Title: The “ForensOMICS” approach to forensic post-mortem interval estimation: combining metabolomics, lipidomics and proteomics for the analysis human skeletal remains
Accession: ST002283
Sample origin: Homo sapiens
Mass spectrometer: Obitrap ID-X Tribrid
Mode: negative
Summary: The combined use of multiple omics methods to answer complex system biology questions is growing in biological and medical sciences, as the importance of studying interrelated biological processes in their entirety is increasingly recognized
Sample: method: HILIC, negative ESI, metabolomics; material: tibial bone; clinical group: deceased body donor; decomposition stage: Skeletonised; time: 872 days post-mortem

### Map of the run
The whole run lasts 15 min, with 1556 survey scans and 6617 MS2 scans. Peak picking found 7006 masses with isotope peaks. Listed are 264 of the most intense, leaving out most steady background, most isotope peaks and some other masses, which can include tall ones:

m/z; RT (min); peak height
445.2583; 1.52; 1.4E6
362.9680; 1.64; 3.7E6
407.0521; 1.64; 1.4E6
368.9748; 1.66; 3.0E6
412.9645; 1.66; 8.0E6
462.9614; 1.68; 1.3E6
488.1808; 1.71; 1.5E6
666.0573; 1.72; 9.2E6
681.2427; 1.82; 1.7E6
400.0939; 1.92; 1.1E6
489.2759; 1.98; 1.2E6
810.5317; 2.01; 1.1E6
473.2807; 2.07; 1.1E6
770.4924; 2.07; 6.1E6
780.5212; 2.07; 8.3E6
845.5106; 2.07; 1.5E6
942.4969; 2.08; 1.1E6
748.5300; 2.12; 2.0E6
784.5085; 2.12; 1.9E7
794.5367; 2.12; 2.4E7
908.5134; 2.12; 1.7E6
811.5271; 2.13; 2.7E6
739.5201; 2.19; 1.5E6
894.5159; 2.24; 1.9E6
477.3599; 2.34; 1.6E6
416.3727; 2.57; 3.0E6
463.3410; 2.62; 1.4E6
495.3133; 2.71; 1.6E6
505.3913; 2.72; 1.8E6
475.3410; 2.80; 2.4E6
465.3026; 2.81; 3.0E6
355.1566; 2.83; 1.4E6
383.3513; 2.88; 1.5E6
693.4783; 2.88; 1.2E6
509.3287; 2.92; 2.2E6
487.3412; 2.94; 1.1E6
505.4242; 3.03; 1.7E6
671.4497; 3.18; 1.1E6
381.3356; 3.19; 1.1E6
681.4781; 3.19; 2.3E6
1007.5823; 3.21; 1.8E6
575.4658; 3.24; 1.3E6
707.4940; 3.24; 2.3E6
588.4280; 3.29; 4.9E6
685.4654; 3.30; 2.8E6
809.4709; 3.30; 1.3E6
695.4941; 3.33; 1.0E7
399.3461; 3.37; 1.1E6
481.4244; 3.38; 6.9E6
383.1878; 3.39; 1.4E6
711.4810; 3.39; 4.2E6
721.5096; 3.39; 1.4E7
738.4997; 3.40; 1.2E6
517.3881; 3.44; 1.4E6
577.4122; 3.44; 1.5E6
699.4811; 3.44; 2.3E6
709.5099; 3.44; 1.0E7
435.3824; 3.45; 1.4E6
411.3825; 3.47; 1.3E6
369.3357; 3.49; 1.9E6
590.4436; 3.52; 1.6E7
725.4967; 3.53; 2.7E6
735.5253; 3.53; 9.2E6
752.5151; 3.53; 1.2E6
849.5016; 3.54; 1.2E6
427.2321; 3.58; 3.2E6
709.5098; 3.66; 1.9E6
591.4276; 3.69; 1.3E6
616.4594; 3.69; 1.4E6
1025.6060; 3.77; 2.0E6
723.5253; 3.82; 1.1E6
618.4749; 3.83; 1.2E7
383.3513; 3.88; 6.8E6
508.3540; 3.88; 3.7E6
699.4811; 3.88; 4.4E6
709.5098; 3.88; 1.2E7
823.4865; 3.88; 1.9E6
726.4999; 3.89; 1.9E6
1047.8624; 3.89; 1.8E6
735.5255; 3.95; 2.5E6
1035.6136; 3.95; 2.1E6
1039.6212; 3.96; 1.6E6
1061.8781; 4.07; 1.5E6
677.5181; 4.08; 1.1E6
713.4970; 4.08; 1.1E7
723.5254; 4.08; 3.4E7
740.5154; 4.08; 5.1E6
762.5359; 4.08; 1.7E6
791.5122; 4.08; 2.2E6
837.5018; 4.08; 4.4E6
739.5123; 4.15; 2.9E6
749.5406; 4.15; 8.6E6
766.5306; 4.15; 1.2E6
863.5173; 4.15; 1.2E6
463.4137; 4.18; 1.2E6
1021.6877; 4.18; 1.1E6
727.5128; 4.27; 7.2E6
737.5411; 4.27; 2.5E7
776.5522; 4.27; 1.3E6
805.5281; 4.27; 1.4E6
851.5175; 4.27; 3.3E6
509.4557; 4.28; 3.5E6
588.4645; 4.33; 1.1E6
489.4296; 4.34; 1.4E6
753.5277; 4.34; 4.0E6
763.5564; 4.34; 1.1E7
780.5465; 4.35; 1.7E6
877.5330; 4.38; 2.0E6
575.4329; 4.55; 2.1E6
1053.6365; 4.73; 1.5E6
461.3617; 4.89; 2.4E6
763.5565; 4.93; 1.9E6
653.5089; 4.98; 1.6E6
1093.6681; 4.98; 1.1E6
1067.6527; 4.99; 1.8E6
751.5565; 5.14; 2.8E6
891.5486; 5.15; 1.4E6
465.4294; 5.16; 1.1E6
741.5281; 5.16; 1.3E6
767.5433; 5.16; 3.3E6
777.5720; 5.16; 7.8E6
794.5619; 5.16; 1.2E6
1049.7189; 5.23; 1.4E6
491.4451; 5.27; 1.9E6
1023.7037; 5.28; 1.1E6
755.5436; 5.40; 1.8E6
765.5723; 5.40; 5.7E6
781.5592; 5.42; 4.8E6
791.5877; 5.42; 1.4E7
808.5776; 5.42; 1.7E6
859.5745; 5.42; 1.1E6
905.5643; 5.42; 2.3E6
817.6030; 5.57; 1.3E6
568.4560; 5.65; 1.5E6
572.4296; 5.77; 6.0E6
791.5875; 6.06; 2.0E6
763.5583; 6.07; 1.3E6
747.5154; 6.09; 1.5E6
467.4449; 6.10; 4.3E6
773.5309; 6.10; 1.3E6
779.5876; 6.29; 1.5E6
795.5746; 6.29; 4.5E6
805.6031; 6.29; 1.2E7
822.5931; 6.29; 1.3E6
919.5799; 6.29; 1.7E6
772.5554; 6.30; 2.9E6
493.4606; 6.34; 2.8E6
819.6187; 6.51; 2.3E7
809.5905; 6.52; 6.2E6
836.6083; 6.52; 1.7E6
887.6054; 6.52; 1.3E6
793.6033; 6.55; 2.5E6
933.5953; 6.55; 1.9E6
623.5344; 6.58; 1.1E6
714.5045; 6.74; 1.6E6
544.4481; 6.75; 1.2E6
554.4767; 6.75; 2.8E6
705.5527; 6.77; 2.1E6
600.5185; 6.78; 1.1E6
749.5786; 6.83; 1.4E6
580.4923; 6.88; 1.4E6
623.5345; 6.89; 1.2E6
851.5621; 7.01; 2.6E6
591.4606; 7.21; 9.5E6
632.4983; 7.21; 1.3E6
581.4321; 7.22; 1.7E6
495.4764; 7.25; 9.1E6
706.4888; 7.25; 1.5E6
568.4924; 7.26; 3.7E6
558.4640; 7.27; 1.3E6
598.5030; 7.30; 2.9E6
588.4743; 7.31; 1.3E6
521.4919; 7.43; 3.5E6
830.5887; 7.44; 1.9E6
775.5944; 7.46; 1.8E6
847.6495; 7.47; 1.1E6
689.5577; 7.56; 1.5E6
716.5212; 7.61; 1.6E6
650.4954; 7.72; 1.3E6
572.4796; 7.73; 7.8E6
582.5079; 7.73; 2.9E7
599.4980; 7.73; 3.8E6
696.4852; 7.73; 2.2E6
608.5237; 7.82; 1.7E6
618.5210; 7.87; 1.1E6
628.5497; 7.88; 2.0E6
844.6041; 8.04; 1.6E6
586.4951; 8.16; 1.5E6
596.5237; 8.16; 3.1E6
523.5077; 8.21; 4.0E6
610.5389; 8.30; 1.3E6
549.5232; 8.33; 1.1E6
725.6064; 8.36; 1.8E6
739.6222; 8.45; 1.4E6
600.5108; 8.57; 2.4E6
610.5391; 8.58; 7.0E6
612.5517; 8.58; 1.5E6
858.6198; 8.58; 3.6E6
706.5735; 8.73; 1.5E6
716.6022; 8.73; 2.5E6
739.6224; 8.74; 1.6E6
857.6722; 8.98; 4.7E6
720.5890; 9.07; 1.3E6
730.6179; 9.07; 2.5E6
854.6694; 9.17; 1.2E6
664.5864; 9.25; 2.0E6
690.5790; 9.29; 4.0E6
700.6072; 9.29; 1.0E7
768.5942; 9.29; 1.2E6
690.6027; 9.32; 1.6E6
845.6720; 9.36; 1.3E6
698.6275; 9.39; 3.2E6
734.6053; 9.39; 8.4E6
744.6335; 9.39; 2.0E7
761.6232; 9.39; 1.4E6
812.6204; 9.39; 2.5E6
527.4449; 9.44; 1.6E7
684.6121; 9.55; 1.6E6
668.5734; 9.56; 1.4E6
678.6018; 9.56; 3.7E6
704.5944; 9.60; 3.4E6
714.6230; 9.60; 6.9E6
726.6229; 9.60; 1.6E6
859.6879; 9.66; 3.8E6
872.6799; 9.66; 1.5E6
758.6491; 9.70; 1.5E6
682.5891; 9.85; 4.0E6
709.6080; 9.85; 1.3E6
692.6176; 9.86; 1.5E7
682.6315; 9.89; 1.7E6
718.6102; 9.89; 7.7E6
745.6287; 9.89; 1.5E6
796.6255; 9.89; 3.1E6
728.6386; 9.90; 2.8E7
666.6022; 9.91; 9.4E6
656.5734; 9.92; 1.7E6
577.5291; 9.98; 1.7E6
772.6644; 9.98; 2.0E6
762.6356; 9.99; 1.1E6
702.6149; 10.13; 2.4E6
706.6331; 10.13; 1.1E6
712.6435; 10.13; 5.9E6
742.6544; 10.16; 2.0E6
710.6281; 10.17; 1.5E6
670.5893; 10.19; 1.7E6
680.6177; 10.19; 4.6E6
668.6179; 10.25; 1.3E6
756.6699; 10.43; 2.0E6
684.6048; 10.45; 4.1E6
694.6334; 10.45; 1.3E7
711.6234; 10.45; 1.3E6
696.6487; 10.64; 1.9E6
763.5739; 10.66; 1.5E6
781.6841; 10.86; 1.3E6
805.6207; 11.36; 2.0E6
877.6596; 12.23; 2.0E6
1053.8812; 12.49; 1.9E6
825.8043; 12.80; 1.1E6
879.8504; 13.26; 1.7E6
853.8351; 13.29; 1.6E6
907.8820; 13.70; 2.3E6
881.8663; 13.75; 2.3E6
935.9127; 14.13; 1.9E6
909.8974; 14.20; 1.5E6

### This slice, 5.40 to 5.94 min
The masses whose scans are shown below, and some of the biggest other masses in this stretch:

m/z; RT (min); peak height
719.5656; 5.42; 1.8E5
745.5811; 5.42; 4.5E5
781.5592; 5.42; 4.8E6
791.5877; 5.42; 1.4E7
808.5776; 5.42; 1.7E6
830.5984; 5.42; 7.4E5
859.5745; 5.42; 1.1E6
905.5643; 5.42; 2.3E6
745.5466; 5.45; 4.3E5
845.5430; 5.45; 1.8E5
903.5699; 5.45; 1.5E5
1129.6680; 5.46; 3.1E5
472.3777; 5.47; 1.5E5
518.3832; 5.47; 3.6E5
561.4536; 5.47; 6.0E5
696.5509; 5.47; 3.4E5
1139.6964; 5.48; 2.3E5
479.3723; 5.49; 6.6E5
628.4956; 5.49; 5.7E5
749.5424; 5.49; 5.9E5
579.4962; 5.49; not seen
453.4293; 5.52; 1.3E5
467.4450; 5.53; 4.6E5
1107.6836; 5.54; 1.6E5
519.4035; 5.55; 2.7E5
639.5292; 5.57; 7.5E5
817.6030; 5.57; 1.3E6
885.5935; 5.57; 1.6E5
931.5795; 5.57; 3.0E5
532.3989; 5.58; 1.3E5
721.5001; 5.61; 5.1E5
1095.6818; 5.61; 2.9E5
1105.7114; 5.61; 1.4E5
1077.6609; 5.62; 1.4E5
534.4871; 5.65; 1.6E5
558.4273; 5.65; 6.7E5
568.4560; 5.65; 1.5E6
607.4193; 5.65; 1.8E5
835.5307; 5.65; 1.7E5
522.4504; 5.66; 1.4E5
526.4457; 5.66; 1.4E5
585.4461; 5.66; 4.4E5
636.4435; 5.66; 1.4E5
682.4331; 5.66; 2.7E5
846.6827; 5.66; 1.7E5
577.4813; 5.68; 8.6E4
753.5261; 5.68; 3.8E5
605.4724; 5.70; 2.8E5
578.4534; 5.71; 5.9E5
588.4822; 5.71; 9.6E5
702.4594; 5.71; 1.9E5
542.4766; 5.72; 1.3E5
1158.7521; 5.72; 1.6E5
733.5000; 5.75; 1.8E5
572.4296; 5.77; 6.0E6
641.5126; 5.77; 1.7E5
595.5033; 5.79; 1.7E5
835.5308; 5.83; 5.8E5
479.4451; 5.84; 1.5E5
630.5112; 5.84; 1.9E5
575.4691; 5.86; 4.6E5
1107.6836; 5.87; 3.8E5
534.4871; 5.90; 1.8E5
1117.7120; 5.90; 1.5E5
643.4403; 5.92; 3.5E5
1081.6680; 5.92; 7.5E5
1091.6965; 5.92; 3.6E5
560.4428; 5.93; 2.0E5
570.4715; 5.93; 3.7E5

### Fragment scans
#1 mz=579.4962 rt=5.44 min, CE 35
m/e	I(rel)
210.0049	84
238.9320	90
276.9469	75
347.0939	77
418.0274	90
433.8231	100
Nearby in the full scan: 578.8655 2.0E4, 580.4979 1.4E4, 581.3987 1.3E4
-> Ion formula probably C36H67O5-. This scan alone may not settle the call. Some main peaks are unassigned, so the spectrum may be mixed.

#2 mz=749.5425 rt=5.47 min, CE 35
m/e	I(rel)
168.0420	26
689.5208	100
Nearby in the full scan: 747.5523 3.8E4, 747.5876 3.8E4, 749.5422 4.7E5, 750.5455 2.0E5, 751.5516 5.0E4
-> Composition C39H78N2O9P-; not identified further.
Peaks:
  m/z 168.0420 C4H11NO4P-
  m/z 689.5208 C37H74N2O7P-

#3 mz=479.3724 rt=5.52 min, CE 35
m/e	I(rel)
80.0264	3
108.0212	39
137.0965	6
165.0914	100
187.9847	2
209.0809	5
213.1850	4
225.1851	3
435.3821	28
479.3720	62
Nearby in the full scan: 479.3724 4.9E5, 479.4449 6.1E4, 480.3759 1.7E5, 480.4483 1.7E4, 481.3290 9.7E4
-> Likely formula C29H52O5 ([M-H]-, ion C29H51O5-).
Peaks:
  m/z 108.0212 C6H4O2-•
  m/z 137.0965 C9H13O-
  m/z 165.0914 C10H13O2-
  m/z 209.0809 C11H13O4-
  m/z 213.1850 C13H25O2-
  m/z 435.3821 C28H51O3-
  m/z 479.3720 C29H51O5- (precursor)

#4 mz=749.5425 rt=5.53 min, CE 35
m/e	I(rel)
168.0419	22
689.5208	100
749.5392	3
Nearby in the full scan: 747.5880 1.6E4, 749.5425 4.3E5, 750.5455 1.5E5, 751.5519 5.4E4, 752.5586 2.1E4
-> Ion formula probably C39H78N2O9P-.
Peaks:
  m/z 168.0419 C4H11NO4P-
  m/z 689.5208 C37H74N2O7P-
  m/z 749.5392 C39H78N2O9P- (precursor)

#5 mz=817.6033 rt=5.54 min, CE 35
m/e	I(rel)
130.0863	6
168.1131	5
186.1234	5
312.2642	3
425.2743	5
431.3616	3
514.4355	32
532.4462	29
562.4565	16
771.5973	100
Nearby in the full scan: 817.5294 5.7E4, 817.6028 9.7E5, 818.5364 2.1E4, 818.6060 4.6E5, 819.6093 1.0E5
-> Mass differences fit CH2O2 to 771.5973.

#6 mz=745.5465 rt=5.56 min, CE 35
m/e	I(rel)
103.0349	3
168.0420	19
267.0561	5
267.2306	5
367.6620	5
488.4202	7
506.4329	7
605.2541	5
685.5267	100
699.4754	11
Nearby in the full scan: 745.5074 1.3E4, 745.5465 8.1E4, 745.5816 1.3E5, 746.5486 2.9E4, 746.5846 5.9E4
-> Lipid SM 34:2;O2 (C39H77N2O6P, [M+HCOO]-); chains and positions are not fixed.
Peaks:
  m/z 168.0420 C4H11NO4P-
  m/z 267.2306 C17H31O2-
  m/z 488.4202 C28H59NO3P-
  m/z 506.4329 C28H61NO4P-
  m/z 685.5267 C38H74N2O6P-

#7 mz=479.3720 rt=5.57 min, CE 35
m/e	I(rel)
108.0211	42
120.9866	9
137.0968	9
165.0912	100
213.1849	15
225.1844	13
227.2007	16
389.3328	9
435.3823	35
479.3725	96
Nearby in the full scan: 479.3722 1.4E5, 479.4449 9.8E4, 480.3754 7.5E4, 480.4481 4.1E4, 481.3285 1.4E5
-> Likely formula C29H52O5 ([M-H]-, ion C29H51O5-).
Peaks:
  m/z 108.0211 C6H4O2-•
  m/z 137.0968 C9H13O-
  m/z 165.0912 C10H13O2-
  m/z 213.1849 C13H25O2-
  m/z 225.1844 C14H25O2-
  m/z 227.2007 C14H27O2-
  m/z 435.3823 C28H51O3-
  m/z 479.3725 C29H51O5- (precursor)

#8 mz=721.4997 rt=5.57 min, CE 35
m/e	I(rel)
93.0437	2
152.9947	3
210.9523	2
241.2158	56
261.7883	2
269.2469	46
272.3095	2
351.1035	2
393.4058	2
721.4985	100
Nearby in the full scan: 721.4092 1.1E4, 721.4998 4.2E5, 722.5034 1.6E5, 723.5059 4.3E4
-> phosphatidylglycerol (or its isomer BMP); PG 15:0_17:0; C38H75O10P; [M-H]-. Branching and the place of the chain on the backbone are not determined.
Peaks:
  m/z 152.9947 C3H6O5P-
  m/z 241.2158 C15H29O2-
  m/z 269.2469 C17H33O2-
  m/z 721.4985 C38H74O10P- (precursor)

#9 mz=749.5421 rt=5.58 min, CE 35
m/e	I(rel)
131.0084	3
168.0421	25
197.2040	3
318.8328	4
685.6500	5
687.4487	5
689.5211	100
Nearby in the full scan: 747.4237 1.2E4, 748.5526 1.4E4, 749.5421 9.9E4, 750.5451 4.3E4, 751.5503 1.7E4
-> Composition C39H78N2O9P-; not identified further.
Peaks:
  m/z 168.0421 C4H11NO4P-
  m/z 689.5211 C37H74N2O7P-

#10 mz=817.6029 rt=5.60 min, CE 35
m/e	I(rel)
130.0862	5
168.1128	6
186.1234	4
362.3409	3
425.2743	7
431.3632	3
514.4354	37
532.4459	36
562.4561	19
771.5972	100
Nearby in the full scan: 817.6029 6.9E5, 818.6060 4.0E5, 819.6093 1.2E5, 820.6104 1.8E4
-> Mass differences fit CH2O2 to 771.5972.

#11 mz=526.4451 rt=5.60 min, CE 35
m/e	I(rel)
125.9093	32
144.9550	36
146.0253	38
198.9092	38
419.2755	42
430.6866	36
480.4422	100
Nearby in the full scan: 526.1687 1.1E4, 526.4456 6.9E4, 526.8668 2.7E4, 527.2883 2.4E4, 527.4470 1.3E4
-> Ion formula probably C31H60NO5-. Some main peaks are unassigned, so the spectrum may be mixed.

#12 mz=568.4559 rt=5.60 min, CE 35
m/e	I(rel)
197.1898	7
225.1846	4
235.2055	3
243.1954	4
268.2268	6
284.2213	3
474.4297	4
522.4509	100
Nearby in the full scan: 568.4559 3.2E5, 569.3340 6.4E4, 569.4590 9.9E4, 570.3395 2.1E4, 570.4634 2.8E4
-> Composition C33H62NO6-; not identified further.
Peaks:
  m/z 197.1898 C13H25O-
  m/z 268.2268 C16H30NO2-
  m/z 522.4509 C32H60NO4-

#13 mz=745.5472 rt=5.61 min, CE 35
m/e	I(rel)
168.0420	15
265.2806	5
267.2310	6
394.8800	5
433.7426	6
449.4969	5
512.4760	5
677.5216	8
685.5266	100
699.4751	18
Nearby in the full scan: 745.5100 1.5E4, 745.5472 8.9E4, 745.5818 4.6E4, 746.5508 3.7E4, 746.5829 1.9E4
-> [M+HCOO]- of SM 34:2;O2, C39H77N2O6P (rule-based lipid annotation). Sum composition; the individual chains are not resolved.
Peaks:
  m/z 168.0420 C4H11NO4P-
  m/z 267.2310 C17H31O2-
  m/z 677.5216 C36H74N2O7P-
  m/z 685.5266 C38H74N2O6P-

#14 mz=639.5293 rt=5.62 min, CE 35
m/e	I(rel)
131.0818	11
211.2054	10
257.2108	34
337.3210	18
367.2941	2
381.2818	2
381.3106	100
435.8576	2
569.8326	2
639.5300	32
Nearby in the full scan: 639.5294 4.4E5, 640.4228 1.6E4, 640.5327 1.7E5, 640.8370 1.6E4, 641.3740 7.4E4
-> Ion formula probably C37H71N2O6-. Likely class: Carboxylic acids and derivatives.
Peaks:
  m/z 131.0818 C5H11N2O2-
  m/z 211.2054 C14H27O-
  m/z 257.2108 C15H29O3-
  m/z 337.3210 C21H41N2O-
  m/z 381.3106 C22H41N2O3-
  m/z 639.5300 C37H71N2O6- (precursor)

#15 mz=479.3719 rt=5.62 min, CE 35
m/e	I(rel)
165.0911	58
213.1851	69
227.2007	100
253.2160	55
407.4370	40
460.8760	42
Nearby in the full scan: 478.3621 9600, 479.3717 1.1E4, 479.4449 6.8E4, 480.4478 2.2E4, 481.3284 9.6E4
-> Likely formula C29H52O5 ([M-H]-, ion C29H51O5-). This scan alone may not settle the call. The spectrum may be mixed.
Peaks:
  m/z 165.0911 C10H13O2-
  m/z 213.1851 C13H25O2-
  m/z 227.2007 C14H27O2-
  m/z 253.2160 C16H29O2-

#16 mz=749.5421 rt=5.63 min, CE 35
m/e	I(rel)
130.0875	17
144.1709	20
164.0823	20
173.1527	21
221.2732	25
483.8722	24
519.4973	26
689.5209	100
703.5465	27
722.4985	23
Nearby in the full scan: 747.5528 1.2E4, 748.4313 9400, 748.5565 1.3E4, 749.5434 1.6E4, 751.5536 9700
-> Ion formula probably C39H78N2O9P-.

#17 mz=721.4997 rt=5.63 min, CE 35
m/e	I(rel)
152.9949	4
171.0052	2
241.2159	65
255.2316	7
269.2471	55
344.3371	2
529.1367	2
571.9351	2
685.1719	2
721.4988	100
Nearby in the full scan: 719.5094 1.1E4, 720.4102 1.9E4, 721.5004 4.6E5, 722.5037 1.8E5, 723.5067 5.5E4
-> [M-H]- of PG 15:0_17:0, C38H75O10P (rule-based lipid annotation).
Peaks:
  m/z 152.9949 C3H6O5P-
  m/z 241.2159 C15H29O2-
  m/z 255.2316 C16H31O2-
  m/z 269.2471 C17H33O2-
  m/z 721.4988 C38H74O10P- (precursor)

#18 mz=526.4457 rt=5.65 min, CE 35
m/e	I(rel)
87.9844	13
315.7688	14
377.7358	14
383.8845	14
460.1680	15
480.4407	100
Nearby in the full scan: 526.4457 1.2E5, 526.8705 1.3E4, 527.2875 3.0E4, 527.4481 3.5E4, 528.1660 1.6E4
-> Composition C31H60NO5-; not identified further.
Peaks:
  m/z 480.4407 C30H58NO3-

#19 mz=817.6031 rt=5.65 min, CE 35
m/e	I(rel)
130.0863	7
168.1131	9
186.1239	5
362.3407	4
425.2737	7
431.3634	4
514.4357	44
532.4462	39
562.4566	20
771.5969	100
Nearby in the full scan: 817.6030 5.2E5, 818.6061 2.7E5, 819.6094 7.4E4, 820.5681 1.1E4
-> Mass differences fit CH2O2 to 771.5969.

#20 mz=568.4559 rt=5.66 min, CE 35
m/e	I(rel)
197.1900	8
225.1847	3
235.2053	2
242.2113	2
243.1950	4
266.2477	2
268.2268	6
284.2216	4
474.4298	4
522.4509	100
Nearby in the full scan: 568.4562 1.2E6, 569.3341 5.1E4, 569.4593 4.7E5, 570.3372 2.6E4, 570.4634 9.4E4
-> Composition C33H62NO6-; not identified further.
Peaks:
  m/z 197.1900 C13H25O-
  m/z 268.2268 C16H30NO2-
  m/z 474.4298 C31H56NO2-
  m/z 522.4509 C32H60NO4-

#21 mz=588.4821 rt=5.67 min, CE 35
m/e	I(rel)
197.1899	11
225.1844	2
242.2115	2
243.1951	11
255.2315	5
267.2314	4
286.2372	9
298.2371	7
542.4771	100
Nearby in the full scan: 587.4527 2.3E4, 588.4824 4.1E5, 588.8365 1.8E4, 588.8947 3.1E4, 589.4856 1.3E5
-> Composition C33H66NO7-; not identified further. Likely class: Sphingolipids.
Peaks:
  m/z 197.1899 C13H25O-
  m/z 243.1951 C14H27O3-
  m/z 255.2315 C16H31O2-
  m/z 267.2314 C17H31O2-
  m/z 286.2372 C16H32NO3-
  m/z 298.2371 C17H32NO3-
  m/z 542.4771 C32H64NO5-

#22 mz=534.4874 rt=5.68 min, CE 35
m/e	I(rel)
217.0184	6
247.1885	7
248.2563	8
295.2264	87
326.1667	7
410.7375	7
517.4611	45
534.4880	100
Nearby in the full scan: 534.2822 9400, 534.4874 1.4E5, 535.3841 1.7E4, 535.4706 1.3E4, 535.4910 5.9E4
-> Ion formula probably C34H64NO3-.
Peaks:
  m/z 295.2264 C18H31O3-
  m/z 517.4611 C34H61O3-
  m/z 534.4880 C34H64NO3- (precursor)

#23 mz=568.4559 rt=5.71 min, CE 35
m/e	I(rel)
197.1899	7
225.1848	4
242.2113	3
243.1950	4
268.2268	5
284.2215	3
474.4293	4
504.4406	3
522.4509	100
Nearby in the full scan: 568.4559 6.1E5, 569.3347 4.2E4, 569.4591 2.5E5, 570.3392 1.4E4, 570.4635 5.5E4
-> Composition C33H62NO6-; not identified further.
Peaks:
  m/z 197.1899 C13H25O-
  m/z 243.1950 C14H27O3-
  m/z 268.2268 C16H30NO2-
  m/z 474.4293 C31H56NO2-
  m/z 522.4509 C32H60NO4-

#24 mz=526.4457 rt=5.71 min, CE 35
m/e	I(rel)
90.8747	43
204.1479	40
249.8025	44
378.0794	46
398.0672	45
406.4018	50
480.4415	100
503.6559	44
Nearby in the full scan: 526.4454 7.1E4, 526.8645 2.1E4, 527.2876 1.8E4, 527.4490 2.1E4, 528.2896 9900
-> Composition C31H60NO5-; not identified further. Some main peaks are unassigned, so the spectrum may be mixed.

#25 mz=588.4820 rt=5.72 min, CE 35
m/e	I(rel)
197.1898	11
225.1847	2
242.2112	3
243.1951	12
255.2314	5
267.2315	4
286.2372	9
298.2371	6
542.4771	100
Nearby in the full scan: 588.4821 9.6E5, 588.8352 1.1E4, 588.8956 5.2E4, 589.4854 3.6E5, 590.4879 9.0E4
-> Composition C33H66NO7-; not identified further. Likely class: Sphingolipids.
Peaks:
  m/z 197.1898 C13H25O-
  m/z 243.1951 C14H27O3-
  m/z 255.2314 C16H31O2-
  m/z 286.2372 C16H32NO3-
  m/z 298.2371 C17H32NO3-
  m/z 542.4771 C32H64NO5-

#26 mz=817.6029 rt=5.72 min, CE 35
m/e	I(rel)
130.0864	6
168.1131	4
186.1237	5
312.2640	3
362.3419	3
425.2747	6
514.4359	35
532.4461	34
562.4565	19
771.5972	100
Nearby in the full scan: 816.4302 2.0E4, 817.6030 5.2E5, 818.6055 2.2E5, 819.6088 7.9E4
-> Mass differences fit CH2O2 to 771.5972.

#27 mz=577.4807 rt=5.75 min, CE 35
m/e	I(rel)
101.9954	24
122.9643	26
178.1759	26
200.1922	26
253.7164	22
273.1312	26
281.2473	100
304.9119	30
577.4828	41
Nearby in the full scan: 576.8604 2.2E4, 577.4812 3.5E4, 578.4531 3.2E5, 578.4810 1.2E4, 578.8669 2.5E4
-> Composition C36H65O5-; not identified further. This scan alone may not settle the call.

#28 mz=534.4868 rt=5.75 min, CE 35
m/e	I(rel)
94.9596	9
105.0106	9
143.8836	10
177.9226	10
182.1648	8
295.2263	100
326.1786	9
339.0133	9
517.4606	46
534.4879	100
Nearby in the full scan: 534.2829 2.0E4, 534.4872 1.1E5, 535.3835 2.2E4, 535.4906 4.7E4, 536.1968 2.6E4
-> Ion formula probably C34H64NO3-. This scan alone may not settle the call.
Peaks:
  m/z 295.2263 C18H31O3-
  m/z 517.4606 C34H61O3-
  m/z 534.4879 C34H64NO3- (precursor)

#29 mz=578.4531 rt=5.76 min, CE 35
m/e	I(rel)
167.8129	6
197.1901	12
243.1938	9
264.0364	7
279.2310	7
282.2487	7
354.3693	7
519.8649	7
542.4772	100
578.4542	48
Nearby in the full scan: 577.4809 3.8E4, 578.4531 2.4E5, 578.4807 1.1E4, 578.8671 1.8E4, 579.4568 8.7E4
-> Elutes with scan 21, and the two masses fit one molecule, C32H65NO5, as [M+HCOO]- there and [M+Cl]- here. Without that clue: Formula candidates: C32H65ClNO5- 0.22.

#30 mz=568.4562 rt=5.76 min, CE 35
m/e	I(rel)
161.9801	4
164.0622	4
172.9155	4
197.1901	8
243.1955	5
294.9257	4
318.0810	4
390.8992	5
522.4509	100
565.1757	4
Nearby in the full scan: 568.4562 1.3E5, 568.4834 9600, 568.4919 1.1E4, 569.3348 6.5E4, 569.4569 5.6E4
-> Composition C33H62NO6-; not identified further.
Peaks:
  m/z 197.1901 C13H25O-
  m/z 243.1955 C14H27O3-
  m/z 522.4509 C32H60NO4-

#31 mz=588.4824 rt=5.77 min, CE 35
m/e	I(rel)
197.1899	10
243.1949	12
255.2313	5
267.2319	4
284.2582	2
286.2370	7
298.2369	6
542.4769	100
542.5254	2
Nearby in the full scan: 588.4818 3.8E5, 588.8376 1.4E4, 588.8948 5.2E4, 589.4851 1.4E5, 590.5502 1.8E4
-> Composition C33H66NO7-; not identified further. Likely class: Sphingolipids.
Peaks:
  m/z 197.1899 C13H25O-
  m/z 243.1949 C14H27O3-
  m/z 255.2313 C16H31O2-
  m/z 286.2370 C16H32NO3-
  m/z 298.2369 C17H32NO3-
  m/z 542.4769 C32H64NO5-

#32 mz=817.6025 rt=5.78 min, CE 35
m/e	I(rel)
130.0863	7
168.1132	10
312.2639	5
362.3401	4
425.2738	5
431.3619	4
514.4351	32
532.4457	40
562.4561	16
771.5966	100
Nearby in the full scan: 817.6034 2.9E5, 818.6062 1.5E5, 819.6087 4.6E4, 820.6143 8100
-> Mass differences fit CH2O2 to 771.5966.

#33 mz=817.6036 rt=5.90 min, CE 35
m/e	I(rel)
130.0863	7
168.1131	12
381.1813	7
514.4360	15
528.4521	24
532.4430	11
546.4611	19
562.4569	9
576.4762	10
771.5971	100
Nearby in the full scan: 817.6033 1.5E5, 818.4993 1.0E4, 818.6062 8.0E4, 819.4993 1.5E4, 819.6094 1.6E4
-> Mass differences fit CH2O2 to 771.5971.

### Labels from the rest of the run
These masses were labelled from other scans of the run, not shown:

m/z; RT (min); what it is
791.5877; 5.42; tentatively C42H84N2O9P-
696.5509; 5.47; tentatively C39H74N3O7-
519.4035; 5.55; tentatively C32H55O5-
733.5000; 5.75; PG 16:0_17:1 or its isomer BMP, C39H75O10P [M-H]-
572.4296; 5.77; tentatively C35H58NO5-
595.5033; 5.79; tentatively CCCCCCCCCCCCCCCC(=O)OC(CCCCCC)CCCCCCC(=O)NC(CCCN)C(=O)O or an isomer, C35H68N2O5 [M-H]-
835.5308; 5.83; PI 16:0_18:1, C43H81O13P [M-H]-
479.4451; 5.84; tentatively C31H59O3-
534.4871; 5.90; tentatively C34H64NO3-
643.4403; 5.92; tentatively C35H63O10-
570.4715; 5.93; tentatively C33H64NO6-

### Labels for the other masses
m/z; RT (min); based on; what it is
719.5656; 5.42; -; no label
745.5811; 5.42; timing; probably [M-H]- of the molecule that gives 791.5877 (tentatively C41H83N2O7P)
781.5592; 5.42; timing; probably [M+Cl]- of the molecule that gives 791.5877 (tentatively C41H83N2O7P)
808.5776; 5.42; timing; probably [M+NO3]- of the molecule that gives 791.5877 (tentatively C41H83N2O7P)
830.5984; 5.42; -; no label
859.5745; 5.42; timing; probably [M+HCOO+HCOONa]- of the molecule that gives 791.5877 (tentatively C41H83N2O7P)
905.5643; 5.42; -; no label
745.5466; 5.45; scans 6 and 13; SM 34:2;O2, C39H77N2O6P [M+HCOO]-
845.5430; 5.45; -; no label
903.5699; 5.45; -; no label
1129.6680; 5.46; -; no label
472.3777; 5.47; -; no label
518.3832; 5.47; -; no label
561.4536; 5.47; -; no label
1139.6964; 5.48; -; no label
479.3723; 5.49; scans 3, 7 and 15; probably C29H52O5 [M-H]-
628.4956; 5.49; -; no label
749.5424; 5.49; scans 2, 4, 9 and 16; C39H78N2O9P-
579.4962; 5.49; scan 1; tentatively C36H67O5- (the spectrum may be mixed) (not in the survey scan, so doubtful)
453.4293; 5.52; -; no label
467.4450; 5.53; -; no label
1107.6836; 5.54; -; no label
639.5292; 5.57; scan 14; tentatively C37H71N2O6-
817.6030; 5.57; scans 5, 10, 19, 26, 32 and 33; no label
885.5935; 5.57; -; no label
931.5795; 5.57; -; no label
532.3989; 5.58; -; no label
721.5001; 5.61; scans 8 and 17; PG 15:0_17:0 or its isomer BMP, C38H75O10P [M-H]-
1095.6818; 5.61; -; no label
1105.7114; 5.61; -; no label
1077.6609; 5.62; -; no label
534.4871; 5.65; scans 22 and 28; tentatively C34H64NO3-
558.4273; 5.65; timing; probably [M+Cl]- of the molecule that gives 568.4560 (C32H61NO4)
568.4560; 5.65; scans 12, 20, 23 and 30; C33H62NO6-, which with 522.4504, 558.4273, 585.4461 and 636.4435 fits [M+HCOO]- of C32H61NO4
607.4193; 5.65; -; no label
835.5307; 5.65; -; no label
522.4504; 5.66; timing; probably [M-H]- of the molecule that gives 568.4560 (C32H61NO4)
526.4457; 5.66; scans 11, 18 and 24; tentatively C31H60NO5- (the spectrum may be mixed)
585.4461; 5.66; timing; probably [M+NO3]- of the molecule that gives 568.4560 (C32H61NO4)
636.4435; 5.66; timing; probably [M+HCOO+HCOONa]- of the molecule that gives 568.4560 (C32H61NO4)
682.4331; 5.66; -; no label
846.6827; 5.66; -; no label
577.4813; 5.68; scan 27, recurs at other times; probably C36H65O5- (perhaps background, or a peak's tail)
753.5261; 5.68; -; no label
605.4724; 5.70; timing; probably [M+NO3]- of the molecule that gives 588.4822 (C32H65NO5)
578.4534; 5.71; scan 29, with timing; probably [M+Cl]- of the molecule that gives 588.4822 (C32H65NO5)
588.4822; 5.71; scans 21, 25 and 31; C33H66NO7-, which with 542.4766, 578.4534 and 605.4724 fits [M+HCOO]- of C32H65NO5
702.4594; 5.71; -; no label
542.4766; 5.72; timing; probably [M-H]- of the molecule that gives 588.4822 (C32H65NO5)
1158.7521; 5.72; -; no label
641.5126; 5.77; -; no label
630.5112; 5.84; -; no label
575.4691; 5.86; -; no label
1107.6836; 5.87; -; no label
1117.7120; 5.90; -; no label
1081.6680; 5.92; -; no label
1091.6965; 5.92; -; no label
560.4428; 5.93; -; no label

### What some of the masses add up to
- At 5.42 min, 5 masses probably come from one molecule, C41H83N2O7P: 791.5877 [M+HCOO]-, 745.5811 [M-H]-, 781.5592 [M+Cl]-, 808.5776 [M+NO3]- and 859.5745 [M+HCOO+HCOONa]-.
- At 5.65 min, 5 masses probably come from one molecule, C32H61NO4: 568.4560 [M+HCOO]-, 522.4504 [M-H]-, 558.4273 [M+Cl]-, 585.4461 [M+NO3]- and 636.4435 [M+HCOO+HCOONa]-.
- At 5.71 min, 4 masses probably come from one molecule, C32H65NO5: 588.4822 [M+HCOO]-, 542.4766 [M-H]-, 578.4534 [M+Cl]- and 605.4724 [M+NO3]-.